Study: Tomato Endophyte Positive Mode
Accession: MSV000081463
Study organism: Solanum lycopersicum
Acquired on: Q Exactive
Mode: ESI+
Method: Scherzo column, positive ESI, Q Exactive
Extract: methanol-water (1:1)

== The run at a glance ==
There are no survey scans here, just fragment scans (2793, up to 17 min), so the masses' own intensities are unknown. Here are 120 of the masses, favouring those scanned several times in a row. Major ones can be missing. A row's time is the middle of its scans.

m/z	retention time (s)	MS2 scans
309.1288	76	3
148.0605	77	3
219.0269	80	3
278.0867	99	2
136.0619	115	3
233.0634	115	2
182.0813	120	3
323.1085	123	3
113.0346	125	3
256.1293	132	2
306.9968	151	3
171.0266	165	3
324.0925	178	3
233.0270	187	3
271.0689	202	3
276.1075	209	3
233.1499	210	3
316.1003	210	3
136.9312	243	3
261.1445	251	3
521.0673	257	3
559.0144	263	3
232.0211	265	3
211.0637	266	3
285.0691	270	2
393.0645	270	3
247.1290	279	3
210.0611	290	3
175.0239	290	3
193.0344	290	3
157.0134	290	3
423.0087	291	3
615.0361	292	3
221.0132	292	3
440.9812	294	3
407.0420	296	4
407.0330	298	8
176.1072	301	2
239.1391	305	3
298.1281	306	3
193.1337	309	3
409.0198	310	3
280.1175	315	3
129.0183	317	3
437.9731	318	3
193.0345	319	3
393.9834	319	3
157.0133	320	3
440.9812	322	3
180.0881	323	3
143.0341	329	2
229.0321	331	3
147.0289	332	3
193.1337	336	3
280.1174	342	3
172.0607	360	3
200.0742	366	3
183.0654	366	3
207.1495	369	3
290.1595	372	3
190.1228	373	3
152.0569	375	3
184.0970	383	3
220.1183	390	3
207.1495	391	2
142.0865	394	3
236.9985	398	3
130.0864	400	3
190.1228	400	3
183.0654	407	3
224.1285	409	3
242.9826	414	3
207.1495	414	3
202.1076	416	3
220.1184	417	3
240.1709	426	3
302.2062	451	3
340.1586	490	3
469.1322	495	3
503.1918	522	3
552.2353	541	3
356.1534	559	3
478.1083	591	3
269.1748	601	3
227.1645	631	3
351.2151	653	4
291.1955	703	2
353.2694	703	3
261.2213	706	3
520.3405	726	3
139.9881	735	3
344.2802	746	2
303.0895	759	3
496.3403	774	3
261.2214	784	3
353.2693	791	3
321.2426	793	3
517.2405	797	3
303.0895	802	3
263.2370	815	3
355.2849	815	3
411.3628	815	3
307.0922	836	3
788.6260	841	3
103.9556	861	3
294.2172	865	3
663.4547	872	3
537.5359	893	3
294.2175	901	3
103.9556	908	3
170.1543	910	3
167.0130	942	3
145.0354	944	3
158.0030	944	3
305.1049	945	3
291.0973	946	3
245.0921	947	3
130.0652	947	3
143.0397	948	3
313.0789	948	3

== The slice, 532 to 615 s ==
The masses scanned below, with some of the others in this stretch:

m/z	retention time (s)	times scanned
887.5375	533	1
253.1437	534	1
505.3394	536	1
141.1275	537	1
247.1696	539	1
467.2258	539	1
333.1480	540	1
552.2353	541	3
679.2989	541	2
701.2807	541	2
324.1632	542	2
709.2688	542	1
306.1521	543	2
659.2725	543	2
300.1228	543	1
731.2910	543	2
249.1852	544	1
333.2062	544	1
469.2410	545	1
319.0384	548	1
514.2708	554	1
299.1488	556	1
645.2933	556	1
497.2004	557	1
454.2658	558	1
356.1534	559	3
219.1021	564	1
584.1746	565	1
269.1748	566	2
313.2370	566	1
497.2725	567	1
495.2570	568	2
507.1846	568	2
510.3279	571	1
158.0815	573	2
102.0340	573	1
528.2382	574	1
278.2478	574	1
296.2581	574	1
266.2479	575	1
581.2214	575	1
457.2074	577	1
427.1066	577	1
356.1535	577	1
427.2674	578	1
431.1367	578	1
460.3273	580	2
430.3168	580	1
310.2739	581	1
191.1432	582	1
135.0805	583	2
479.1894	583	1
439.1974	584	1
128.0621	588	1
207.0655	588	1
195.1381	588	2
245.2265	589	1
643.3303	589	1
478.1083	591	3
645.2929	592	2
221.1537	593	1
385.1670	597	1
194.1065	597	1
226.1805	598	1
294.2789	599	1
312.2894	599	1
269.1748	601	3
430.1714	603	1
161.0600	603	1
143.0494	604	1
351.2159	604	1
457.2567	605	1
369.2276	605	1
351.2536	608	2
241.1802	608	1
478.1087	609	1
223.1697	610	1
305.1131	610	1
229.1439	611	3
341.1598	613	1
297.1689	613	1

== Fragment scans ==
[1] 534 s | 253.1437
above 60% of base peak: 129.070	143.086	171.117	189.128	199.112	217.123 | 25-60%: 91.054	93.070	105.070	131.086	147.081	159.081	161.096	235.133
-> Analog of Isolactarorufin (CC1(C)CC2C(C1)C(C)(O)C13CC1(COC3=O)C2O); mass difference -14.0157, -CH2. 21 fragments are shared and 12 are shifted. Likely C14H20O4, observed as [M+H]+. Reads as one CH2 fewer (demethylated form or lower homolog). The scaffold is a hypothesis.
Assigned peaks: 91.054 = C7H7+; 93.070 = C7H9+; 105.070 = C8H9+; 129.070 = C10H9+; 131.086 = C10H11+; 143.086 = C11H11+; 147.081 = C10H11O+; 161.096 = C11H13O+ loss of C3H8O3; 171.117 = C13H15+; 189.128 = C13H17O+ loss of CH2O2 + H2O; 199.112 = C14H15O+ loss of 3 H2O; 217.123 = C14H17O2+ loss of 2 H2O; 235.133 = C14H19O3+ loss of H2O

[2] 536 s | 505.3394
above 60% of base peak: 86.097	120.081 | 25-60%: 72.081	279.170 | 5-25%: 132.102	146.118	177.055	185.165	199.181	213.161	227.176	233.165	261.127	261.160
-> C27H45N4O5+; most likely C27H44N4O5 as [M+H]+. No structure assigned. Likely class: Polypeptides.
Assigned peaks: 72.081 = C4H10N+; 86.097 = C5H12N+; 120.081 = C8H10N+; 132.102 = C6H14NO2+; 146.118 = C7H16NO2+; 177.055 = C10H9O3+; 185.165 = C10H21N2O+; 199.181 = C11H23N2O+; 213.161 = C11H21N2O2+; 227.176 = C12H23N2O2+; 233.165 = C14H21N2O+; 261.127 = C19H17O+; 261.160 = C15H21N2O2+; 279.170 = C15H23N2O3+

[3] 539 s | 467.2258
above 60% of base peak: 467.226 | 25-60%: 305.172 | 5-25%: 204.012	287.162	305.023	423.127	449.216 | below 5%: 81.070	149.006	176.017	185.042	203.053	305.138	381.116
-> C22H36NaO9+; most likely C22H36O9 as [M+Na]+. No structure assigned.
Assigned peaks: 81.070 = C6H9+; 185.042 = C6H10NaO5+; 203.053 = C6H12NaO6+; 287.162 = C16H24NaO3+; 305.172 = C16H26NaO4+; 381.116 = C16H22NaO9+ loss of C6H14; 449.216 = C22H34NaO8+ loss of H2O; 467.226 = precursor

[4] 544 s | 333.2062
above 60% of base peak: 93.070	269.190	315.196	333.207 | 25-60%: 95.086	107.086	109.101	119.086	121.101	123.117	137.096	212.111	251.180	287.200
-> The ion is C20H29O4+.
Assigned peaks: 93.070 = C7H9+; 95.086 = C7H11+; 107.086 = C8H11+; 109.101 = C8H13+; 119.086 = C9H11+; 121.101 = C9H13+; 123.117 = C9H15+; 137.096 = C9H13O+; 251.180 = C19H23+; 269.190 = C19H25O+ loss of CH2O2 + H2O; 287.200 = C19H27O2+ loss of CH2O2; 315.196 = C20H27O3+ loss of H2O; 333.207 = precursor

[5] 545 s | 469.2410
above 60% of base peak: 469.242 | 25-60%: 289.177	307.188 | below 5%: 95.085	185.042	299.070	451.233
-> C22H38NaO9+; most likely C22H38O9 as [M+Na]+. No structure assigned.
Assigned peaks: 185.042 = C6H10NaO5+; 289.177 = C16H26NaO3+; 307.188 = C16H28NaO4+; 451.233 = C22H36NaO8+ loss of H2O; 469.242 = precursor

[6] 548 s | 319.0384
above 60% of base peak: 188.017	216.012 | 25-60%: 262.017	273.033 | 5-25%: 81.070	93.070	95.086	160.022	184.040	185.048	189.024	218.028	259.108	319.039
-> C14H11N2O5S+; most likely C14H10N2O5S as [M+H]+. No structure assigned. Likely class: Carboxylic acids and derivatives.
Assigned peaks: 160.022 = C9H6NS+; 184.040 = C11H6NO2+; 185.048 = C11H7NO2+•; 188.017 = C10H6NOS+; 189.024 = C10H7NOS+•; 216.012 = C11H6NO2S+; 218.028 = C11H8NO2S+; 262.017 = C12H8NO4S+ loss of C2H3NO; 273.033 = C13H9N2O3S+ loss of CH2O2; 319.039 = precursor

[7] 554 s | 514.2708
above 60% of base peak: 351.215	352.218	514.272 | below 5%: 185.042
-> Ion formula probably C24H42NaO10+. What was isolated is the M+1 isotope of that ion.

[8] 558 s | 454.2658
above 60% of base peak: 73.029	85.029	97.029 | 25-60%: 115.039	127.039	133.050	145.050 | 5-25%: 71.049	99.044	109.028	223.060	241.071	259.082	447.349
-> Level 3: related to the [M+NH4]+ ion of 2-octoxy-6-[[(2S,3R,4S,5R)-3,4,5-trihydroxyoxan-2-yl]oxymethyl]oxane-3,4,5-triol, CCCCCCCCOC1OC(COC2OCC(O)C(O)C2O)C(O)C(O)C1O, with +C (+12.0000 Da). (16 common, 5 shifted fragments) So [M+NH4]+ of C20H36O10. Treat the relationship as a lead only.
Assigned peaks: 71.049 = C4H7O+; 73.029 = C3H5O2+; 85.029 = C4H5O2+; 97.029 = C5H5O2+; 99.044 = C5H7O2+; 109.028 = C6H5O2+; 115.039 = C5H7O3+; 127.039 = C6H7O3+; 133.050 = C5H9O4+; 145.050 = C6H9O4+; 223.060 = C11H11O5+; 241.071 = C11H13O6+

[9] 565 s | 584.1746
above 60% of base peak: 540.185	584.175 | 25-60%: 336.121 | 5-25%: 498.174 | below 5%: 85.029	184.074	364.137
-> C27H31NNaO12+; most likely C27H31NO12 as [M+Na]+. No structure assigned. Likely class: Organooxygen compounds.
Candidates for C27H31NO12 [M+Na]+, with the chance of each: 0.11 COc1cc(C=CC(=O)NCCc2ccc(O)cc2)ccc1OC1OC(COC(=O)CC(=O)O)C(O)C(O)C1O (in silico); 0.06 COc1cc(C=CC(=O)NCCc2ccc(OC3OC(COC(=O)CC(=O)O)C(O)C(O)C3O)cc2)ccc1O (in silico); 0.83 other
Assigned peaks: 336.121 = C18H19NNaO4+; 364.137 = C16H23NNaO7+; 498.174 = C24H29NNaO9+ loss of C3H2O3; 540.185 = C26H31NNaO10+ loss of CO2; 584.175 = precursor

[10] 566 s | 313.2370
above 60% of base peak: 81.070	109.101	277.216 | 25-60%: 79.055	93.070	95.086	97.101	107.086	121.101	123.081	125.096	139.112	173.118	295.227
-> The ion is C18H33O4+.
Assigned peaks: 79.055 = C6H7+; 81.070 = C6H9+; 93.070 = C7H9+; 95.086 = C7H11+; 97.101 = C7H13+; 107.086 = C8H11+; 109.101 = C8H13+; 121.101 = C9H13+; 123.081 = C8H11O+; 125.096 = C8H13O+; 139.112 = C9H15O+; 173.118 = C9H17O3+; 277.216 = C18H29O2+ loss of 2 H2O; 295.227 = C18H31O3+ loss of H2O

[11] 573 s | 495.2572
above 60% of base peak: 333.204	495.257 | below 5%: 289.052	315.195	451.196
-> C24H40NaO9+; most likely C24H40O9 as [M+Na]+. No structure assigned.
Assigned peaks: 333.204 = C18H30NaO4+; 495.257 = precursor

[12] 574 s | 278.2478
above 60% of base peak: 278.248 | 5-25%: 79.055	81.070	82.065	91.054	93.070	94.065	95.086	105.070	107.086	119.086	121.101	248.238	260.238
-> Ion formula probably C18H32NO+.
Assigned peaks: 79.055 = C6H7+; 81.070 = C6H9+; 82.065 = C5H8N+; 91.054 = C7H7+; 93.070 = C7H9+; 94.065 = C6H8N+; 95.086 = C7H11+; 105.070 = C8H9+; 107.086 = C8H11+; 119.086 = C9H11+; 121.101 = C9H13+; 248.238 = C17H30N+ loss of CH2O; 260.238 = C18H30N+ loss of H2O; 278.248 = precursor

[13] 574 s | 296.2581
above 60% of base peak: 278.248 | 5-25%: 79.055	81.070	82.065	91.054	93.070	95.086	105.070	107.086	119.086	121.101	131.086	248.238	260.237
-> The ion is C18H34NO2+.
Assigned peaks: 79.055 = C6H7+; 81.070 = C6H9+; 82.065 = C5H8N+; 91.054 = C7H7+; 93.070 = C7H9+; 95.086 = C7H11+; 105.070 = C8H9+; 107.086 = C8H11+; 119.086 = C9H11+; 121.101 = C9H13+; 131.086 = C10H11+; 248.238 = C17H30N+ loss of CH4O2; 260.237 = C18H30N+ loss of 2 H2O; 278.248 = C18H32NO+ loss of H2O

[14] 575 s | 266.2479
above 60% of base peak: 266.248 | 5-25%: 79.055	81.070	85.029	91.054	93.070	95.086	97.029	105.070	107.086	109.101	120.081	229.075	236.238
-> The ion is C17H32NO+.
Assigned peaks: 79.055 = C6H7+; 81.070 = C6H9+; 91.054 = C7H7+; 93.070 = C7H9+; 95.086 = C7H11+; 105.070 = C8H9+; 107.086 = C8H11+; 109.101 = C8H13+; 120.081 = C8H10N+; 236.238 = C16H30N+ loss of CH2O; 266.248 = precursor

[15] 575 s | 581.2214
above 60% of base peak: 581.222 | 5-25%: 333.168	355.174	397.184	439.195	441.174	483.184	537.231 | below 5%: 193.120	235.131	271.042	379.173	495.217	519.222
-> C26H38NaO13+; most likely C26H38O13 as [M+Na]+. No structure assigned.
Assigned peaks: 193.120 = C10H18NaO2+; 235.131 = C12H20NaO3+; 271.042 = C9H12NaO8+; 333.168 = C17H26NaO5+; 355.174 = C16H28NaO7+; 379.173 = C18H28NaO7+; 397.184 = C18H30NaO8+; 439.195 = C20H32NaO9+; 441.174 = C19H30NaO10+; 483.184 = C21H32NaO11+ loss of C5H6O2; 519.222 = C25H36NaO10+ loss of CH2O3; 537.231 = C25H38NaO11+ loss of CO2; 581.222 = precursor

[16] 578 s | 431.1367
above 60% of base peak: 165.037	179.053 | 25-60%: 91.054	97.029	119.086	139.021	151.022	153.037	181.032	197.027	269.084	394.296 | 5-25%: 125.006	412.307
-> Precursor loses C6H10O5 to 269.084. Fragments with one fitting formula: 119.086 C9H11+, 97.029 C5H5O2+, 91.054 C7H7+.

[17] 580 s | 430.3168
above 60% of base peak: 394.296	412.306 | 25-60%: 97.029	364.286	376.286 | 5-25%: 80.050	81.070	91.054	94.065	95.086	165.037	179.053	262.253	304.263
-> Ion formula probably C23H44NO6+.
Assigned peaks: 80.050 = C5H6N+; 81.070 = C6H9+; 91.054 = C7H7+; 94.065 = C6H8N+; 95.086 = C7H11+; 97.029 = C5H5O2+; 262.253 = C18H32N+; 304.263 = C20H34NO+; 364.286 = C22H38NO3+; 376.286 = C23H38NO3+ loss of 3 H2O; 394.296 = C23H40NO4+ loss of 2 H2O; 412.306 = C23H42NO5+ loss of H2O

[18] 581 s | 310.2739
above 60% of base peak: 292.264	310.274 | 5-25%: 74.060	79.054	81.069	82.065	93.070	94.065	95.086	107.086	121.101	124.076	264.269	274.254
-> The ion is C19H36NO2+.
Assigned peaks: 74.060 = C3H8NO+; 79.054 = C6H7+; 81.069 = C6H9+; 82.065 = C5H8N+; 93.070 = C7H9+; 94.065 = C6H8N+; 95.086 = C7H11+; 107.086 = C8H11+; 121.101 = C9H13+; 124.076 = C7H10NO+; 264.269 = C18H34N+ loss of CH2O2; 274.254 = C19H32N+ loss of 2 H2O; 292.264 = C19H34NO+ loss of H2O; 310.274 = precursor

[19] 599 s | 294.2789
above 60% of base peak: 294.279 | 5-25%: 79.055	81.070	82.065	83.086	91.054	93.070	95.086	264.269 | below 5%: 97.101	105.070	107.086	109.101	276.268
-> The ion is C19H36NO+.
Assigned peaks: 79.055 = C6H7+; 81.070 = C6H9+; 82.065 = C5H8N+; 83.086 = C6H11+; 91.054 = C7H7+; 93.070 = C7H9+; 95.086 = C7H11+; 97.101 = C7H13+; 105.070 = C8H9+; 107.086 = C8H11+; 109.101 = C8H13+; 264.269 = C18H34N+ loss of CH2O; 276.268 = C19H34N+ loss of H2O; 294.279 = precursor

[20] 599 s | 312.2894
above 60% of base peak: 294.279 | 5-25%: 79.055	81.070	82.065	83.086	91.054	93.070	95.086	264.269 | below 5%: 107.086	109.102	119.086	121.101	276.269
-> A weak lead: SPB 19:2;O2, C19H37NO2, [M+H]+.
Assigned peaks: 79.055 = C6H7+; 81.070 = C6H9+; 82.065 = C5H8N+; 83.086 = C6H11+; 91.054 = C7H7+; 93.070 = C7H9+; 95.086 = C7H11+; 107.086 = C8H11+; 109.102 = C8H13+; 121.101 = C9H13+; 264.269 = C18H34N+ loss of CH4O2; 276.269 = C19H34N+ loss of 2 H2O; 294.279 = C19H36NO+ loss of H2O

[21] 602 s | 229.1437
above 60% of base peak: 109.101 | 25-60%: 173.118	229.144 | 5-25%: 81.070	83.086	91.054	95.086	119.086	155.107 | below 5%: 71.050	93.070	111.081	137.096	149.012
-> C12H21O4+; most likely C12H20O4 as [M+H]+. No structure assigned.
Assigned peaks: 81.070 = C6H9+; 83.086 = C6H11+; 91.054 = C7H7+; 93.070 = C7H9+; 95.086 = C7H11+; 109.101 = C8H13+; 111.081 = C7H11O+; 119.086 = C9H11+; 137.096 = C9H13O+ loss of C3H8O3; 155.107 = C9H15O2+ loss of C3H6O2; 173.118 = C9H17O3+ loss of C3H4O; 229.144 = precursor

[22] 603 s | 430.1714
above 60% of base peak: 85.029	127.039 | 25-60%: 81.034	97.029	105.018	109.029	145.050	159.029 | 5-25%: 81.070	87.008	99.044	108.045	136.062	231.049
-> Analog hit: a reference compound | Cc1cc(OC2OC(COC(=O)CC(=O)O)C(O)C(O)C2O)c(C(C)C)cc1O | [M+NH4]+ | delta -2.0157 | -H2. 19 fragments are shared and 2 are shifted. Ion C19H28NO10+, neutral C19H24O10. The link is tentative.
Assigned peaks: 81.034 = C5H5O+; 85.029 = C4H5O2+; 87.008 = C3H3O3+; 97.029 = C5H5O2+; 99.044 = C5H7O2+; 105.018 = C3H5O4+; 108.045 = C6H6NO+; 109.029 = C6H5O2+; 127.039 = C6H7O3+; 145.050 = C6H9O4+; 159.029 = C6H7O5+; 231.049 = C9H11O7+

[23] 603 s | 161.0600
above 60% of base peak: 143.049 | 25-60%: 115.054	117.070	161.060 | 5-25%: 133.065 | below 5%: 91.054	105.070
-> C10H9O2+; most likely C10H8O2 as [M+H]+. No structure assigned.
Assigned peaks: 91.054 = C7H7+ loss of C3H2O2; 115.054 = C9H7+ loss of CH2O2; 117.070 = C9H9+ loss of CO2; 133.065 = C9H9O+ loss of CO; 143.049 = C10H7O+ loss of H2O; 161.060 = precursor

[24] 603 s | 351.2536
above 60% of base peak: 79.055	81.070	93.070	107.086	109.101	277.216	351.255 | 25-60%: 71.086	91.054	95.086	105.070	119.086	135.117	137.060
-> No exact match. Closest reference: FA 18:3;O ([M+H]+ 295.2268), shifted by +56.0262 (+C3H4O). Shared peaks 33, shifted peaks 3. That gives C21H34O4 ([M+H]+). The link is tentative.
Assigned peaks: 71.086 = C5H11+; 79.055 = C6H7+; 81.070 = C6H9+; 91.054 = C7H7+; 93.070 = C7H9+; 95.086 = C7H11+; 105.070 = C8H9+; 107.086 = C8H11+; 109.101 = C8H13+; 119.086 = C9H11+; 135.117 = C10H15+; 137.060 = C8H9O2+; 277.216 = C18H29O2+ loss of C3H6O2; 351.255 = precursor

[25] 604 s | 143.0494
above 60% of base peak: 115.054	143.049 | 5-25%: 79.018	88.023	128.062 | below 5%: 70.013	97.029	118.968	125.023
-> The ion is C10H7O+.
Assigned peaks: 79.018 = C5H3O+ loss of C5H4; 115.054 = C9H7+ loss of CO; 143.049 = precursor

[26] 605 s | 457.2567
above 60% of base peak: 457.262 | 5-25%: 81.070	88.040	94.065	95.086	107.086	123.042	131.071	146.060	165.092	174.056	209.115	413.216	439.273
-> Fragments with one fitting formula: 165.092 C10H13O2+, 131.071 C6H11O3+, 107.086 C8H11+, 95.086 C7H11+, 94.065 C6H8N+, 88.040 C3H6NO2+, 81.070 C6H9+.

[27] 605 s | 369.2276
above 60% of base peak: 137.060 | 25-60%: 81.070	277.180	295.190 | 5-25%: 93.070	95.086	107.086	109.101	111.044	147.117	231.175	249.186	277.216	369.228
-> The ion is C20H33O6+.
Assigned peaks: 81.070 = C6H9+; 93.070 = C7H9+; 95.086 = C7H11+; 107.086 = C8H11+; 109.101 = C8H13+; 111.044 = C6H7O2+; 137.060 = C8H9O2+; 147.117 = C11H15+; 231.175 = C16H23O+; 249.186 = C16H25O2+; 277.180 = C17H25O3+ loss of C3H8O3; 277.216 = C18H29O2+ loss of C2H4O4; 295.190 = C17H27O4+ loss of C3H6O2; 369.228 = precursor

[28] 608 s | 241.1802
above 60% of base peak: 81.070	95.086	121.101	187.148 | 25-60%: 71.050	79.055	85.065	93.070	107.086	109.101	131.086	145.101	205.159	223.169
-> The ion is C14H25O3+.
Assigned peaks: 71.050 = C4H7O+; 79.055 = C6H7+; 81.070 = C6H9+; 85.065 = C5H9O+; 93.070 = C7H9+; 95.086 = C7H11+; 107.086 = C8H11+; 109.101 = C8H13+; 121.101 = C9H13+; 131.086 = C10H11+; 145.101 = C11H13+; 187.148 = C14H19+ loss of 3 H2O; 205.159 = C14H21O+ loss of 2 H2O; 223.169 = C14H23O2+ loss of H2O

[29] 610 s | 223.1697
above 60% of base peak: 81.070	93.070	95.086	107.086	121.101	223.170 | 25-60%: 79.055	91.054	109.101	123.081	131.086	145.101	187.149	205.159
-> The ion is C14H23O2+.
Assigned peaks: 79.055 = C6H7+; 81.070 = C6H9+; 91.054 = C7H7+; 93.070 = C7H9+; 95.086 = C7H11+; 107.086 = C8H11+; 109.101 = C8H13+; 121.101 = C9H13+; 123.081 = C8H11O+; 145.101 = C11H13+; 187.149 = C14H19+ loss of 2 H2O; 205.159 = C14H21O+ loss of H2O; 223.170 = precursor

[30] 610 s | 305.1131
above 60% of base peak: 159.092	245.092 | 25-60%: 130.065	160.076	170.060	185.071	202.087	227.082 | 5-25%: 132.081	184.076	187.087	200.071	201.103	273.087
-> Level 3: related to the [M+H]+ ion of 3-hydroxybutyroyl tryptophan, CC(O)CC(=O)NC(Cc1c[nH]c2ccccc12)C(=O)O, with +O -H2 (+13.9793 Da). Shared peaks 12, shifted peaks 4. Formula C15H16N2O5, [M+H]+. The formula is firmer than the structure.
Assigned peaks: 130.065 = C9H8N+; 132.081 = C9H10N+; 159.092 = C10H11N2+; 160.076 = C10H10NO+; 170.060 = C11H8NO+; 184.076 = C12H10NO+; 185.071 = C11H9N2O+; 201.103 = C12H13N2O+; 202.087 = C12H12NO2+; 245.092 = C13H13N2O3+ loss of C2H4O2; 273.087 = C14H13N2O4+ loss of CH4O

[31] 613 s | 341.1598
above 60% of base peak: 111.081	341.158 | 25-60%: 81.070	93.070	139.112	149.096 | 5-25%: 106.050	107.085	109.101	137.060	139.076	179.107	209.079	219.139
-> The ion is C17H25O7+.
Assigned peaks: 81.070 = C6H9+; 93.070 = C7H9+; 107.085 = C8H11+; 109.101 = C8H13+; 111.081 = C7H11O+; 137.060 = C8H9O2+; 139.076 = C8H11O2+; 139.112 = C9H15O+; 149.096 = C10H13O+; 179.107 = C11H15O2+; 219.139 = C14H19O2+; 341.158 = precursor

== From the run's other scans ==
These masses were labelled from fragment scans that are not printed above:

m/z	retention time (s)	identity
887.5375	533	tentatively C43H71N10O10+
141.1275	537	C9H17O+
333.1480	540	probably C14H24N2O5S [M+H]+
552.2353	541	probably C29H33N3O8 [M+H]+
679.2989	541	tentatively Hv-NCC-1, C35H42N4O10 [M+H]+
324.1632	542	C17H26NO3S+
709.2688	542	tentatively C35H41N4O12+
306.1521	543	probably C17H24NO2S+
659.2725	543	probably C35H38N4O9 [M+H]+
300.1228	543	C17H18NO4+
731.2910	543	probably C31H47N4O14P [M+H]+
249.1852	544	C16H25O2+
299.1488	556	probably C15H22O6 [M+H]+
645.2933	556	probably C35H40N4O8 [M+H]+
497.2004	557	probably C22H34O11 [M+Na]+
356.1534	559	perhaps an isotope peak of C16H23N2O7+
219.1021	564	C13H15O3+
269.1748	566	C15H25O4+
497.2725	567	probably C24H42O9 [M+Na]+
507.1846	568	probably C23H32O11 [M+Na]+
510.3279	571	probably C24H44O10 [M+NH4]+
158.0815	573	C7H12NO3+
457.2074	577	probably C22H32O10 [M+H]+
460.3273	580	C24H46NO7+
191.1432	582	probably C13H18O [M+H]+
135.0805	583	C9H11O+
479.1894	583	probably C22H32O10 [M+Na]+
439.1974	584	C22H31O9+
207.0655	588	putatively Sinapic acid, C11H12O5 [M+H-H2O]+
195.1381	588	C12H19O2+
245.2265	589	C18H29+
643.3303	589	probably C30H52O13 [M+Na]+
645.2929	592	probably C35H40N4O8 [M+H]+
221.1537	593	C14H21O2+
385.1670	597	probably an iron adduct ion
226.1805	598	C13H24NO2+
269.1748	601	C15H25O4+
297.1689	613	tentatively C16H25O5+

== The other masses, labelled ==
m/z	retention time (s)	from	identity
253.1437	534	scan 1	probably C14H20O4 [M+H]+
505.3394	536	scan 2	probably C27H44N4O5 [M+H]+
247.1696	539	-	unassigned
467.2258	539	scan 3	probably C22H36O9 [M+Na]+
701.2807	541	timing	probably [M+Na]+ of the molecule that gives 679.2989 (tentatively Hv-NCC-1)
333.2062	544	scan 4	C20H29O4+
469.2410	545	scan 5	probably C22H38O9 [M+Na]+
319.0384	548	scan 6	probably C14H10N2O5S [M+H]+
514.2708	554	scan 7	perhaps an isotope peak of C24H42NaO10+
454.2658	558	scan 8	probably C20H36O10 [M+NH4]+
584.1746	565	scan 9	probably C27H31NO12 [M+Na]+
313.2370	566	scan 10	C18H33O4+
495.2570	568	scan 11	probably C24H40O9 [M+Na]+
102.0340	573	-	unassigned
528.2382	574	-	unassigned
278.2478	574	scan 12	tentatively C18H32NO+
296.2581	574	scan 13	C18H34NO2+
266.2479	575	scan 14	C17H32NO+
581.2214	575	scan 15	probably C26H38O13 [M+Na]+
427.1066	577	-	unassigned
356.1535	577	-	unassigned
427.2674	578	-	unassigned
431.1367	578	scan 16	unassigned
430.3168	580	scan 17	tentatively C23H44NO6+
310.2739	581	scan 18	C19H36NO2+
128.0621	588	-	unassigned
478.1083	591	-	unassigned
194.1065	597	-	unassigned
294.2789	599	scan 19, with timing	probably [M+H-H2O]+ of the molecule that gives 312.2894 (tentatively SPB 19:2;O2)
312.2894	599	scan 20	tentatively SPB 19:2;O2, C19H37NO2 [M+H]+
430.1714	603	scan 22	probably C19H24O10 [M+NH4]+
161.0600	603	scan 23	probably C10H8O2 [M+H]+
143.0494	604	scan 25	C10H7O+
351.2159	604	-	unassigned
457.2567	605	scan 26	unassigned
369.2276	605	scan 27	C20H33O6+
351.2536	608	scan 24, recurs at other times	probably C21H34O4 [M+H]+ (perhaps background, or a peak's tail)
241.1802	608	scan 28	C14H25O3+
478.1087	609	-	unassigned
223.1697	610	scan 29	C14H23O2+
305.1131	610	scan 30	probably C15H16N2O5 [M+H]+
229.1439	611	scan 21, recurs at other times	probably C12H20O4 [M+H]+ (perhaps background, or a peak's tail)
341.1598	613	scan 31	C17H25O7+

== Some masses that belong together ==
- At 541 s, 2 masses probably come from one molecule, tentatively Hv-NCC-1 (C35H42N4O10): 679.2989 [M+H]+ and 701.2807 [M+Na]+.
- At 599 s, 2 masses probably come from one molecule, tentatively SPB 19:2;O2 (C19H37NO2): 312.2894 [M+H]+ and 294.2789 [M+H-H2O]+.